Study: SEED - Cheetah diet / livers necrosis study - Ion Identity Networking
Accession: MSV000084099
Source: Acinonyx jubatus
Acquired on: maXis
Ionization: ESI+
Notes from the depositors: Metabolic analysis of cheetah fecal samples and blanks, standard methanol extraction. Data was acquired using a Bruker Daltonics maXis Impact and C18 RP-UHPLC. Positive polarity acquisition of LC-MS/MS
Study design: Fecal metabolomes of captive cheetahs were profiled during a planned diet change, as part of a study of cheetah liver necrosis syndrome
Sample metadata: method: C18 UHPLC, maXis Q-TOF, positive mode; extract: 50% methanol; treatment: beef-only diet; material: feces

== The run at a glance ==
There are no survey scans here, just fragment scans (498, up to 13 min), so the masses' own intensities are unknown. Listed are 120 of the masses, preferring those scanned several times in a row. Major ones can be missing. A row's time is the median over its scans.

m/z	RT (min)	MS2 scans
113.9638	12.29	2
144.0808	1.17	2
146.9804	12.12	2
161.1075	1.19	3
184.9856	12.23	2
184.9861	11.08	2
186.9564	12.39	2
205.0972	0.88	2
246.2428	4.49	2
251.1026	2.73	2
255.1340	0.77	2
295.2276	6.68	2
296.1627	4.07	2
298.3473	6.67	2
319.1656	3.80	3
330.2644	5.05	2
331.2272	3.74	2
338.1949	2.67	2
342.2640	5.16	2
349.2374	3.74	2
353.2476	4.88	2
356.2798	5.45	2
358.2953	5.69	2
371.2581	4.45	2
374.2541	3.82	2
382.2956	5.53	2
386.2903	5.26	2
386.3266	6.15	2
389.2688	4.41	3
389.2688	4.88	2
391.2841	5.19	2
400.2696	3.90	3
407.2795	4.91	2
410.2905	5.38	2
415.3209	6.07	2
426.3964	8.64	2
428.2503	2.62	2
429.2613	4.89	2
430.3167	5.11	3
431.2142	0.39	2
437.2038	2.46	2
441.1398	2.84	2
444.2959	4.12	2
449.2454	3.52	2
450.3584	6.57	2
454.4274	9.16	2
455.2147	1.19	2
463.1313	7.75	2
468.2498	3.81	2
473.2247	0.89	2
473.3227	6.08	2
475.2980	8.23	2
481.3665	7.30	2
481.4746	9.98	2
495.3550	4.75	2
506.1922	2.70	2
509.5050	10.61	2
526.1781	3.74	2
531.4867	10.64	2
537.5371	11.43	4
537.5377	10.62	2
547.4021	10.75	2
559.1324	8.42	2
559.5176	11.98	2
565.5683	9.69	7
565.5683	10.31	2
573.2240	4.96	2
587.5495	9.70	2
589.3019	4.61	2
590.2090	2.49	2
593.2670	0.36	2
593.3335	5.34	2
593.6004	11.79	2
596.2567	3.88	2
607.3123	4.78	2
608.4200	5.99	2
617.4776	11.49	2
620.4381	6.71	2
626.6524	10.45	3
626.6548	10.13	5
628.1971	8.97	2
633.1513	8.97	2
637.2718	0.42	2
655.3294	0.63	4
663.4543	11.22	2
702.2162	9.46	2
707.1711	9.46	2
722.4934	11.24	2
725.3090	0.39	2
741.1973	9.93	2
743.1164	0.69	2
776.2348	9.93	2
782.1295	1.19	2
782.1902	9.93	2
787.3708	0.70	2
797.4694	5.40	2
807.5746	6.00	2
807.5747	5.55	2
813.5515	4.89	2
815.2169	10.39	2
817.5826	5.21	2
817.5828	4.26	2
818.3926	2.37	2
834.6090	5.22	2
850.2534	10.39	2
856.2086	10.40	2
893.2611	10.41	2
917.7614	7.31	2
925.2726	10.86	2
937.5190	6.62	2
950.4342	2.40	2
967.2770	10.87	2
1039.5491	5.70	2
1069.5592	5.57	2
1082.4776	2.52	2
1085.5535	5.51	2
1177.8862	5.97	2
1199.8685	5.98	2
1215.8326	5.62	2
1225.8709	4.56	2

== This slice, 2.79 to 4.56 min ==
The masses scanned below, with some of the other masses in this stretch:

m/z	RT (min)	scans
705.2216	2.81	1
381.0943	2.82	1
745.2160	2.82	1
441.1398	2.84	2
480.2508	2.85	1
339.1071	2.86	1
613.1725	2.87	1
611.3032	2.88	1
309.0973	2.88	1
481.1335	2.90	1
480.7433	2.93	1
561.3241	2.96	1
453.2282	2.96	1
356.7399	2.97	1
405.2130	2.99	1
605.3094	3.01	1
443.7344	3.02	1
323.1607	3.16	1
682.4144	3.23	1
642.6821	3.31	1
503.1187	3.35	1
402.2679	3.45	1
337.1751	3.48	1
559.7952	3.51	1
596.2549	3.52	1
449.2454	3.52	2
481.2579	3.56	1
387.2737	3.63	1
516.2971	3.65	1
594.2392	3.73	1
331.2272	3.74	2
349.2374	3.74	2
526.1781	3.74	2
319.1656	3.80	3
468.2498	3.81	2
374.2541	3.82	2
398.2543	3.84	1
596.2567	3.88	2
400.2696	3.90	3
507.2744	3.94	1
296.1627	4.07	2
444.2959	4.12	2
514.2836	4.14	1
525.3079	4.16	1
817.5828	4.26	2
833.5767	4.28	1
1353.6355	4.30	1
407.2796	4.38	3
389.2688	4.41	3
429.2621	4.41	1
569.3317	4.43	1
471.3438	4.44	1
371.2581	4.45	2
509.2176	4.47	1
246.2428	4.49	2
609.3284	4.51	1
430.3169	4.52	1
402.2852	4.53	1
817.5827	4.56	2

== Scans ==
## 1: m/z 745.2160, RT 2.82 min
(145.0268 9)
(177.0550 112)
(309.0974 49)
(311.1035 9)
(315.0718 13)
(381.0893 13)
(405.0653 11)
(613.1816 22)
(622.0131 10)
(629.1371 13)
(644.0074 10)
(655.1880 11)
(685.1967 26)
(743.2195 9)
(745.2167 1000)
Tentative composition C30H42NaO20+.
Peak assignments:
- 745.2167 = precursor
- 685.1967 = C28H38NaO18+ loss of C2H4O2
- 655.1880 = C29H35O17+
- 315.0718 = C13H15O9+
- 309.0974 = C15H17O7+
- 177.0550 = C10H9O3+
- 145.0268 = C7H6NaO2+

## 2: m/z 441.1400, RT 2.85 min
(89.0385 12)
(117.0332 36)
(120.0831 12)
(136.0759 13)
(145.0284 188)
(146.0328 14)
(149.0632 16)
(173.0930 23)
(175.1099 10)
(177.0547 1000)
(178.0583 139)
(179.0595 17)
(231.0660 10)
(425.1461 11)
Tentative composition C20H25O11+.
Candidates for C20H26O12 [M+H-H2O]+, with the chance of each:
- 7% COc1cc(C=CC(=O)OC2C(OCC3OC(O)C(O)C3O)OC(CO)C2O)ccc1O
- 5% COc1cc(C=CC(=O)OC2C(OCC(O)C(O)C(O)C=O)OC(CO)C2O)ccc1O
- 4% COc1cc(C=CC(=O)OCC2OC(OC3C(O)COC(O)C3O)C(O)C2O)ccc1O
- 4% COc1cc(C=CC(=O)OCC2OC(O)C(OC3OCC(O)C(O)C3O)C2O)ccc1O
- 3% 2'-(E)-Feruloyl-3-(arabinosylxylose), COc1cc(C=CC(=O)OC2C(OC3C(O)COC(O)C3O)OC(CO)C2O)ccc1O
- 77% other
Peak assignments:
- 177.0547 = C10H9O3+
- 145.0284 = C9H5O2+

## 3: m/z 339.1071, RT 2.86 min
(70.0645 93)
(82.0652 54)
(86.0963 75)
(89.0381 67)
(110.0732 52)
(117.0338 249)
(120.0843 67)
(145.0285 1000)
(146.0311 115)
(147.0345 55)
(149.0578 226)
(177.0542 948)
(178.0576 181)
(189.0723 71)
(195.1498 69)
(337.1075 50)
Tentative composition C16H19O8+. This spectrum alone may not be enough to confirm it.
Peak assignments:
- 177.0542 = C10H9O3+
- 145.0285 = C9H5O2+
- 117.0338 = C8H5O+
- 89.0381 = C7H5+

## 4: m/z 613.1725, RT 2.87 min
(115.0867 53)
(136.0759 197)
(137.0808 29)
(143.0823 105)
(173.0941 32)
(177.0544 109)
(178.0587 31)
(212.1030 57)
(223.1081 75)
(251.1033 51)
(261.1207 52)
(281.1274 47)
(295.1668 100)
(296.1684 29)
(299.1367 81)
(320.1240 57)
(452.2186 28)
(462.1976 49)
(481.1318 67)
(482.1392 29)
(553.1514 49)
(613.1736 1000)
C25H34NaO16+; most likely C25H34O16 as [M+Na]+. No structure assigned.

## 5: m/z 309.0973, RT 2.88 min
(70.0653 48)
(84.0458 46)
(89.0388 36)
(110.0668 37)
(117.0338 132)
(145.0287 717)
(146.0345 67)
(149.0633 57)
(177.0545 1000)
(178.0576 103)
C15H17O7+; most likely C15H16O7 as [M+H]+. No structure assigned. Class: Cinnamic acids and derivatives.
Peak assignments:
- 177.0545 = C10H9O3+
- 145.0287 = C9H5O2+
- 117.0338 = C8H5O+

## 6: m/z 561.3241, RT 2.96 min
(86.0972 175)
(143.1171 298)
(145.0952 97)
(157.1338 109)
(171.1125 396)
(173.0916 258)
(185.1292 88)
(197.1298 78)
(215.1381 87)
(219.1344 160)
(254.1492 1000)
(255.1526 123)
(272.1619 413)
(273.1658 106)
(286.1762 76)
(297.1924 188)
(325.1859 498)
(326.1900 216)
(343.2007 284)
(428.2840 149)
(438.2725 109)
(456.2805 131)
Tentative composition C24H45N6O9+.
Peak assignments:
- 456.2805 = C21H38N5O6+
- 325.1859 = C14H29O8+
- 297.1924 = C14H25N4O3+
- 286.1762 = C13H24N3O4+
- 185.1292 = C9H17N2O2+
- 173.0916 = C7H13N2O3+
- 171.1125 = C8H15N2O2+
- 157.1338 = C8H17N2O+
- 143.1171 = C7H15N2O+
- 86.0972 = C5H12N+

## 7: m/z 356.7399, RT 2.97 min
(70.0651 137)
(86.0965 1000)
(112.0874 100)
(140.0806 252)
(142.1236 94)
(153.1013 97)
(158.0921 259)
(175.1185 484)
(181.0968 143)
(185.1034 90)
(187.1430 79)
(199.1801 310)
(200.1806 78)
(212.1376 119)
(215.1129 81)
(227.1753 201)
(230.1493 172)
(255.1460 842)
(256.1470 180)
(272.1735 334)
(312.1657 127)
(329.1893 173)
Small ions: 112.0874 C5H10N3+, 86.0965 C5H12N+, 70.0651 C4H8N+.

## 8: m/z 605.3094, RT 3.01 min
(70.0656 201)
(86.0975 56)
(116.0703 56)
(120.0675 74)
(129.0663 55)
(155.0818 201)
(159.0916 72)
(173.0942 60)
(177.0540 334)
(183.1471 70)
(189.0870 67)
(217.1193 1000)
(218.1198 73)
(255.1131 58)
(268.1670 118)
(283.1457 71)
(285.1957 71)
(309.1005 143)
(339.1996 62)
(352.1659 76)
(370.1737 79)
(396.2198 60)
Small ions: 159.0916 C10H11N2+, 155.0818 C7H11N2O2+, 129.0663 C5H9N2O2+, 116.0703 C5H10NO2+, 70.0656 C4H8N+.

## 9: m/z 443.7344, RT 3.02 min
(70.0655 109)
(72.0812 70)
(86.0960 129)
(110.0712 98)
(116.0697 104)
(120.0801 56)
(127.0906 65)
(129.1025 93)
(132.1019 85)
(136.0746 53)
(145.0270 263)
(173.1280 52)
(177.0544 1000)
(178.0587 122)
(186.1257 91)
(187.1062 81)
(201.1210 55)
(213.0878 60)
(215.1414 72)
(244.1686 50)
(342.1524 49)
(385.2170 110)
Small ions: 132.1019 C6H14NO2+, 129.1025 C6H13N2O+, 110.0712 C5H8N3+, 86.0960 C5H12N+, 72.0812 C4H10N+, 70.0655 C4H8N+.

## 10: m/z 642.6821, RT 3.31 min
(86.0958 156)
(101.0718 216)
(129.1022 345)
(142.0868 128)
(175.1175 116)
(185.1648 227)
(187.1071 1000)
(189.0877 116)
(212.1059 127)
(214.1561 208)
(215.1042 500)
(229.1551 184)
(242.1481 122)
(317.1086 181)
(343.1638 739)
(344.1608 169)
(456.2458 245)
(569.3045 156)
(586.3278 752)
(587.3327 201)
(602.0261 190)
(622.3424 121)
Small ions: 142.0868 C7H12NO2+, 129.1022 C6H13N2O+.

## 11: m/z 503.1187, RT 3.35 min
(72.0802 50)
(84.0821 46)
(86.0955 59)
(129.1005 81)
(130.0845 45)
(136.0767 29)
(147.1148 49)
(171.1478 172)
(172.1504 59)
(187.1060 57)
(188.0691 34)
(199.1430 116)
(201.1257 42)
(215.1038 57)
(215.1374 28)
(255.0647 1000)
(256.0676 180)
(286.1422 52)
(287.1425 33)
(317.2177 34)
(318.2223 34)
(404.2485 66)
[M+H]+ of C24H22O12; probably Malonyldaidzin, O=C(O)CC(=O)OCC1OC(Oc2ccc3c(=O)c(-c4ccc(O)cc4)coc3c2)C(O)C(O)C1O or a near isomer. Class: Isoflavonoids. This scan alone may not settle the call.
Candidates for C24H22O12 [M+H]+, with the chance of each:
- 26% Malonyldaidzin, O=C(O)CC(=O)OCC1OC(Oc2ccc3c(=O)c(-c4ccc(O)cc4)coc3c2)C(O)C(O)C1O
- 74% other
Peak assignments:
- 255.0647 = C15H11O4+

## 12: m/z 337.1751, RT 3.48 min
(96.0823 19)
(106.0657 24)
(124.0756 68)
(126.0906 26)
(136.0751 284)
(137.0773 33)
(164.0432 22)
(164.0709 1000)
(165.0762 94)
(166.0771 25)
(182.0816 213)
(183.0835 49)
Tentative composition C17H25N2O5+.
Peak assignments:
- 182.0816 = C9H12NO3+
- 164.0709 = C9H10NO2+
- 136.0751 = C8H10NO+
- 124.0756 = C7H10NO+

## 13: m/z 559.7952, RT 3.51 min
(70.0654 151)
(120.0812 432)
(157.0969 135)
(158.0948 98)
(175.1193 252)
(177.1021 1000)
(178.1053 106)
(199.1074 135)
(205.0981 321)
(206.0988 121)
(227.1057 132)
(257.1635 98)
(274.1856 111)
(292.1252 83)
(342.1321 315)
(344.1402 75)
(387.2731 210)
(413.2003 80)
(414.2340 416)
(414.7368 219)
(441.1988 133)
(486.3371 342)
Small ions: 157.0969 C7H13N2O2+, 120.0812 C8H10N+, 70.0654 C4H8N+.

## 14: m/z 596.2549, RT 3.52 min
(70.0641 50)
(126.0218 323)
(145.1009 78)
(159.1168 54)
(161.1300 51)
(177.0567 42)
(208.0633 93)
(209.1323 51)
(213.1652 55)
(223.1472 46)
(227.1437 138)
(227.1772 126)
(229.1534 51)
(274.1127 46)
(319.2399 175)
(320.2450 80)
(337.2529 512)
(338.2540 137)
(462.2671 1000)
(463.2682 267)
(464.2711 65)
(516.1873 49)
Ion formula C26H46NO10S2+; adduct and structure open.

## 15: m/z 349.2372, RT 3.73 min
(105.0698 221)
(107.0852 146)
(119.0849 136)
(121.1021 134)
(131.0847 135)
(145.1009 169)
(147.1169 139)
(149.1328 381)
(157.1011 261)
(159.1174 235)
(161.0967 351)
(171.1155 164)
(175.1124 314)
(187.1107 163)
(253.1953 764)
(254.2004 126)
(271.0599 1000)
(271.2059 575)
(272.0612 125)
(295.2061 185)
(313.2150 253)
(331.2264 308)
C21H33O4+; most likely C21H32O4 as [M+H]+. No structure assigned. Class: Steroids and steroid derivatives.
Candidates for C21H32O4 [M+H]+, with the chance of each:
- 44% CC(=O)C1(O)CCC2C3CCC4CC(O)CCC4(C)C3C(=O)CC21C
- 30% Alfadolone, CC12CC(=O)C3C(CCC4CC(O)CCC43C)C1CCC2C(=O)CO
- 6% CC(=O)C1(O)CCC2C3CC(=O)C4CC(O)CCC4(C)C3CCC21C
- 20% other
Peak assignments:
- 331.2264 = C21H31O3+ loss of H2O
- 295.2061 = C21H27O+ loss of 3 H2O
- 271.2059 = C19H27O+ loss of C2H6O3
- 253.1953 = C19H25+
- 175.1124 = C12H15O+
- 161.0967 = C11H13O+
- 159.1174 = C12H15+
- 157.1011 = C12H13+
- 149.1328 = C11H17+
- 147.1169 = C11H15+
- 145.1009 = C11H13+
- 131.0847 = C10H11+
- 121.1021 = C9H13+
- 119.0849 = C9H11+
- 107.0852 = C8H11+
- 105.0698 = C8H9+

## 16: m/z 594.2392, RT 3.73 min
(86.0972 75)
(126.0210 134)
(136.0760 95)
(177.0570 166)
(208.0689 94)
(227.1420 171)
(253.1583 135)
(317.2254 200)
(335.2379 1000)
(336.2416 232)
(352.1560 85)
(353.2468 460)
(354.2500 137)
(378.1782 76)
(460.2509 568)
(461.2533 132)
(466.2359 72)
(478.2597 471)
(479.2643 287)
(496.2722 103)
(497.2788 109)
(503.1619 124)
C26H44NO10S2+; most likely C26H43NO10S2 as [M+H]+. No structure assigned. Class: Steroids and steroid derivatives.
Candidates for C26H43NO10S2 [M+H]+, with the chance of each:
- 4% CC(CCC(=O)NCCS(=O)(=O)O)C1CCC2C3C(=O)CC4CC(OS(=O)(=O)O)CCC4(C)C3CC(O)C12C (in silico)
- 3% CC(CCC(=O)NCCS(=O)(=O)O)C1CCC2C3C(OS(=O)(=O)O)CC4CC(=O)CCC4(C)C3CC(O)C12C (in silico)
- 3% CC(CCC(=O)NCCS(=O)(=O)O)C1CCC2C3C(O)CC4CC(=O)CCC4(C)C3CC(OS(=O)(=O)O)C12C (in silico)
- 90% other
Peak assignments:
- 496.2722 = C26H42NO6S+ loss of H2O4S
- 479.2643 = C26H39O8+
- 378.1782 = C17H32NO4S2+
- 353.2468 = C24H33O2+
- 335.2379 = C24H31O+
- 253.1583 = C18H21O+
- 177.0570 = C13H7N+•
- 136.0760 = C8H10NO+
- 86.0972 = C5H12N+

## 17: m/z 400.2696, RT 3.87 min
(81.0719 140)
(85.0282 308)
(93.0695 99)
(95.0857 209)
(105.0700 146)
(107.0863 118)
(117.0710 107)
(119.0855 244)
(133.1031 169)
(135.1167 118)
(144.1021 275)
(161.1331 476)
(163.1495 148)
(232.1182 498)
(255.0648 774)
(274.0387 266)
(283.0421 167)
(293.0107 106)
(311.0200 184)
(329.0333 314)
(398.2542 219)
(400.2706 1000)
Ion formula C21H38NO6+; adduct and structure open. This scan alone may not settle the call.

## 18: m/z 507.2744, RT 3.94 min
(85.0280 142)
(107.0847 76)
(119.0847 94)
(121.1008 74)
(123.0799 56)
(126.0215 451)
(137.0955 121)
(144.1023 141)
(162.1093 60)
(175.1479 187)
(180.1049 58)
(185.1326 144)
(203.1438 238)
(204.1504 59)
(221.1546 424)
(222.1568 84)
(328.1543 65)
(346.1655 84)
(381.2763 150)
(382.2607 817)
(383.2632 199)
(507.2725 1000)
Tentative composition C23H43N2O8S+.
Peak assignments:
- 507.2725 = precursor
- 381.2763 = C21H37N2O4+
- 221.1546 = C14H21O2+
- 203.1438 = C14H19O+
- 185.1326 = C14H17+
- 180.1049 = C7H18NO2S+
- 175.1479 = C13H19+
- 144.1023 = C7H14NO2+
- 137.0955 = C9H13O+
- 126.0215 = C2H8NO3S+
- 123.0799 = C8H11O+
- 121.1008 = C9H13+
- 119.0847 = C9H11+
- 107.0847 = C8H11+
- 85.0280 = C4H5O2+

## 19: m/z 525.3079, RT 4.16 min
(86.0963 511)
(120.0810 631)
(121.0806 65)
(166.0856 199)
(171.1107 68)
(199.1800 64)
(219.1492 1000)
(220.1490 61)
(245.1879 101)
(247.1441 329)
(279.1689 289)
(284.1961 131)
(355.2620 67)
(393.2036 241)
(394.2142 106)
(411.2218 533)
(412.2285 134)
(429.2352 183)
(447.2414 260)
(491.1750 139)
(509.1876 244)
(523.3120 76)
C29H41N4O5+; most likely C29H40N4O5 as [M+H]+. No structure assigned.
Candidates for C29H40N4O5 [M+H]+, with the chance of each:
- 8% CC(C)CC(NC(=O)C(NC(=O)C(N)Cc1ccccc1)C(C)C)C(=O)NC(Cc1ccccc1)C(=O)O (in silico)
- 3% CCC(C)C(NC(=O)C(NC(=O)C(N)Cc1ccccc1)C(C)C)C(=O)NC(Cc1ccccc1)C(=O)O (in silico)
- 89% other
Peak assignments:
- 447.2414 = C28H33NO4+•
- 412.2285 = C28H30NO2+
- 284.1961 = C14H26N3O3+
- 247.1441 = C14H19N2O2+
- 245.1879 = C15H23N3+•
- 219.1492 = C13H19N2O+
- 199.1800 = C11H23N2O+
- 166.0856 = C9H12NO2+
- 120.0810 = C8H10N+
- 86.0963 = C5H12N+

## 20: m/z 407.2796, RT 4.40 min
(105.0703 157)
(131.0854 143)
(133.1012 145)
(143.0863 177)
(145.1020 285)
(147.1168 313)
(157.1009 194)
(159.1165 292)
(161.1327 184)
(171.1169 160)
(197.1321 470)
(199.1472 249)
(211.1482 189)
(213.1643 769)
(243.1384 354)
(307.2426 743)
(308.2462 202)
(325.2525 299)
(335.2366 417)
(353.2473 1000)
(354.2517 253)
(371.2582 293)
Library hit: 3-alpha-7-beta-12-keto; C24H38O5; [M+H]+; CC(CCC(=O)O)C1CCC2C3C(O)CC4CC(O)CCC4(C)C3CC(=O)C12C. Belongs to Steroids and steroid derivatives.
Peak assignments:
- 371.2582 = C24H35O3+ loss of 2 H2O
- 353.2473 = C24H33O2+ loss of 3 H2O
- 335.2366 = C24H31O+
- 325.2525 = C23H33O+
- 307.2426 = C23H31+
- 213.1643 = C16H21+
- 211.1482 = C16H19+
- 197.1321 = C15H17+
- 171.1169 = C13H15+
- 161.1327 = C12H17+
- 159.1165 = C12H15+
- 157.1009 = C12H13+
- 147.1168 = C11H15+
- 145.1020 = C11H13+
- 143.0863 = C11H11+
- 133.1012 = C10H13+
- 131.0854 = C10H11+
- 105.0703 = C8H9+

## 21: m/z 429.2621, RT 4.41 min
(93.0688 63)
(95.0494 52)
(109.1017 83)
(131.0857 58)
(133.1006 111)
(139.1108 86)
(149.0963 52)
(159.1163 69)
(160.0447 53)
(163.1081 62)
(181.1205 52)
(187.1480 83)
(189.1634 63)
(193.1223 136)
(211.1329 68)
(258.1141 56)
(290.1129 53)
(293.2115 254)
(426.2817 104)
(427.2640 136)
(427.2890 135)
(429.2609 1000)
Comes out with scan 20, and together they fit one molecule, C24H38O5, as [M+H]+ there and [M+Na]+ here. So this ion is probably C24H38NaO5+.
Peak assignments:
- 429.2609 = precursor
- 293.2115 = C18H29O3+
- 290.1129 = C14H19NaO5+•
- 211.1329 = C12H19O3+
- 193.1223 = C12H17O2+
- 189.1634 = C14H21+
- 187.1480 = C14H19+
- 181.1205 = C9H18NaO2+
- 159.1163 = C12H15+
- 149.0963 = C10H13O+
- 133.1006 = C10H13+
- 131.0857 = C10H11+
- 109.1017 = C8H13+
- 95.0494 = C6H7O+

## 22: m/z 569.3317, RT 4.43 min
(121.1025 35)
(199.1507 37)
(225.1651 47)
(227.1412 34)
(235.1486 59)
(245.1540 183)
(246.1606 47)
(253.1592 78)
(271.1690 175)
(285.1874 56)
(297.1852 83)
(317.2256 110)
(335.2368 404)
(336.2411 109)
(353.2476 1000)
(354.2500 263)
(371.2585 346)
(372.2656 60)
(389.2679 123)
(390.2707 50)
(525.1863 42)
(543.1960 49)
C30H49O10+; most likely C30H48O10 as [M+H]+. No structure assigned. Some main peaks are unassigned, so the spectrum may be mixed.

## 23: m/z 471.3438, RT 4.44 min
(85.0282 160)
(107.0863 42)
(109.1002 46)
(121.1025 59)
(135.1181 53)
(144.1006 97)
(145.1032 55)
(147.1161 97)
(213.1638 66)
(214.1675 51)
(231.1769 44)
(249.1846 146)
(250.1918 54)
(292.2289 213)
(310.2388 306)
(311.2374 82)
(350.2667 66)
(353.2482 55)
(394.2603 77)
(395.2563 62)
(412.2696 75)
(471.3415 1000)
Tentative composition C25H47N2O6+.
Peak assignments:
- 471.3415 = precursor
- 412.2696 = C22H38NO6+ loss of C3H9N
- 394.2603 = C22H36NO5+
- 353.2482 = C24H33O2+
- 311.2374 = C22H31O+
- 310.2388 = C18H32NO3+
- 249.1846 = C16H25O2+
- 213.1638 = C16H21+
- 147.1161 = C11H15+
- 107.0863 = C8H11+
- 85.0282 = C4H5O2+

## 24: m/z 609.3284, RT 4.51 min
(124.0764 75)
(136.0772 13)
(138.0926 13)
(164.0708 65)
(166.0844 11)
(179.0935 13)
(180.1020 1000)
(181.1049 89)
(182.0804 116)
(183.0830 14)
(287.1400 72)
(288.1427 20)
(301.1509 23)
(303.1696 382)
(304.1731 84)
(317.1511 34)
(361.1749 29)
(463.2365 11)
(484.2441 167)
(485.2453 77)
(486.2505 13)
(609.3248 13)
C33H45N4O7+; most likely C33H44N4O7 as [M+H]+. No structure assigned. Class: Tetrapyrroles and derivatives.
Peak assignments:
- 609.3248 = precursor
- 484.2441 = C26H34N3O6+
- 303.1696 = C17H23N2O3+
- 287.1400 = C16H19N2O3+
- 182.0804 = C9H12NO3+
- 180.1020 = C10H14NO2+
- 164.0708 = C9H10NO2+
- 124.0764 = C7H10NO+

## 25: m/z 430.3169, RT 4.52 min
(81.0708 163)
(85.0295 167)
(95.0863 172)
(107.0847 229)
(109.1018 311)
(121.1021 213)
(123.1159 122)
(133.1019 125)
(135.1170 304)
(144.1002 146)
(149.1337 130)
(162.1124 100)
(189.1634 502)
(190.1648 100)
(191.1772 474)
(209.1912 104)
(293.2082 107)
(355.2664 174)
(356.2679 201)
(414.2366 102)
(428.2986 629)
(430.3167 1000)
Small ions: 162.1124 C7H16NO3+, 135.1170 C10H15+.

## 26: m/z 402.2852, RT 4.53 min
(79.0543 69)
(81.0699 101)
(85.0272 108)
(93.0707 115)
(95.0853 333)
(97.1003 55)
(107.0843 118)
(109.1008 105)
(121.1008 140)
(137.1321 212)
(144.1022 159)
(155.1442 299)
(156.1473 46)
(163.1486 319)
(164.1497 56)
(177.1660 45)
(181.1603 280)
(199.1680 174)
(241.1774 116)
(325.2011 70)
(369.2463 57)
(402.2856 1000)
C21H40NO6+; most likely C21H39NO6 as [M+H]+. No structure assigned.
Peak assignments:
- 402.2856 = precursor
- 325.2011 = C18H29O5+
- 163.1486 = C12H19+
- 144.1022 = C7H14NO2+
- 137.1321 = C10H17+
- 121.1008 = C9H13+
- 109.1008 = C8H13+
- 97.1003 = C7H13+
- 95.0853 = C7H11+
- 93.0707 = C7H9+
- 81.0699 = C6H9+
- 79.0543 = C6H7+

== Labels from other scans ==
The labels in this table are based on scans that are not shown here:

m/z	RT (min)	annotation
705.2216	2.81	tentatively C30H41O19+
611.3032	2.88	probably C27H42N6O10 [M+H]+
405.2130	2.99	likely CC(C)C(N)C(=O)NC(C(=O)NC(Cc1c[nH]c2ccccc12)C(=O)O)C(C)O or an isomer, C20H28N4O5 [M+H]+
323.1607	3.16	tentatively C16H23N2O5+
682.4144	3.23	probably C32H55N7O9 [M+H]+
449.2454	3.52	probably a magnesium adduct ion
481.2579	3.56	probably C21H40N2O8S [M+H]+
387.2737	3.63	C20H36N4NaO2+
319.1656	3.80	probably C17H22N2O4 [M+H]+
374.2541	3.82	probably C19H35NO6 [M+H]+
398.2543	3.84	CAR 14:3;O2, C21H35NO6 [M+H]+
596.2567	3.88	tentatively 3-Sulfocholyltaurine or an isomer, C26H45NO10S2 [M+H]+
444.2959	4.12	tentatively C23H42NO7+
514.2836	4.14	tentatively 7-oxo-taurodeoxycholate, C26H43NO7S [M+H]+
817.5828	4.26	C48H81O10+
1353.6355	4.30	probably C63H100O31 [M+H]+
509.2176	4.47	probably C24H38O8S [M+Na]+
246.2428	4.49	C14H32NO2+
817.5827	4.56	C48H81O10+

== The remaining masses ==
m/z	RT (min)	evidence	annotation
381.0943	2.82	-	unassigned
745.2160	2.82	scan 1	tentatively C30H42NaO20+
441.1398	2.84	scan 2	tentatively C20H25O11+
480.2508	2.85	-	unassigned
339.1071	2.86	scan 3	tentatively C16H19O8+
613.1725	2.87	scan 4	probably C25H34O16 [M+Na]+
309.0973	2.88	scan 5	probably C15H16O7 [M+H]+
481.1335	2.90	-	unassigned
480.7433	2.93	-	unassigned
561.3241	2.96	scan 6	tentatively C24H45N6O9+
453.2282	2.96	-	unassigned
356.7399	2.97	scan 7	unassigned
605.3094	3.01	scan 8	unassigned
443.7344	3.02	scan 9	unassigned
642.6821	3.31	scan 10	unassigned
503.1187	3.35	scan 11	likely Malonyldaidzin or an isomer, C24H22O12 [M+H]+
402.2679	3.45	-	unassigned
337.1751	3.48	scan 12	tentatively C17H25N2O5+
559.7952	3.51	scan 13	unassigned
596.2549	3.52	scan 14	probably C26H46NO10S2+
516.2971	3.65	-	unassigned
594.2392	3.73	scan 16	probably C26H43NO10S2 [M+H]+
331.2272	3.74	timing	probably [M+H-H2O]+ of the molecule that gives 349.2374 (C21H32O4)
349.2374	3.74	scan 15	probably C21H32O4 [M+H]+
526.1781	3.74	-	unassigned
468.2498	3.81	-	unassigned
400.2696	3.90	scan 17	probably C21H38NO6+
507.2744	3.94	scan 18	tentatively C23H43N2O8S+
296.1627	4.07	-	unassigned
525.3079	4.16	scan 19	probably C29H40N4O5 [M+H]+
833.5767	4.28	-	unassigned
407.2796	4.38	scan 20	putatively 3-alpha-7-beta-12-keto, C24H38O5 [M+H]+
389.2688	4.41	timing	probably [M+H-H2O]+ of the molecule that gives 407.2796 (putatively 3-alpha-7-beta-12-keto)
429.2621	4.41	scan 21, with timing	probably [M+Na]+ of the molecule that gives 407.2796 (putatively 3-alpha-7-beta-12-keto)
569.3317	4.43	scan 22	probably C30H48O10 [M+H]+ (the spectrum may be mixed)
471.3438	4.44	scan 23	tentatively C25H47N2O6+
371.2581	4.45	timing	probably [M+H-2H2O]+ of the molecule that gives 407.2796 (putatively 3-alpha-7-beta-12-keto)
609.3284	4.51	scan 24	probably C33H44N4O7 [M+H]+
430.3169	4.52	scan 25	unassigned
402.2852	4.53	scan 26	probably C21H39NO6 [M+H]+

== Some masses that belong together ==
- At 3.74 min, 2 masses probably come from one molecule, C21H32O4: 349.2374 [M+H]+ and 331.2272 [M+H-H2O]+.
- At 4.38 min, 4 masses probably come from one molecule, putatively 3-alpha-7-beta-12-keto (C24H38O5): 407.2796 [M+H]+, 429.2621 [M+Na]+, 389.2688 [M+H-H2O]+ and 371.2581 [M+H-2H2O]+.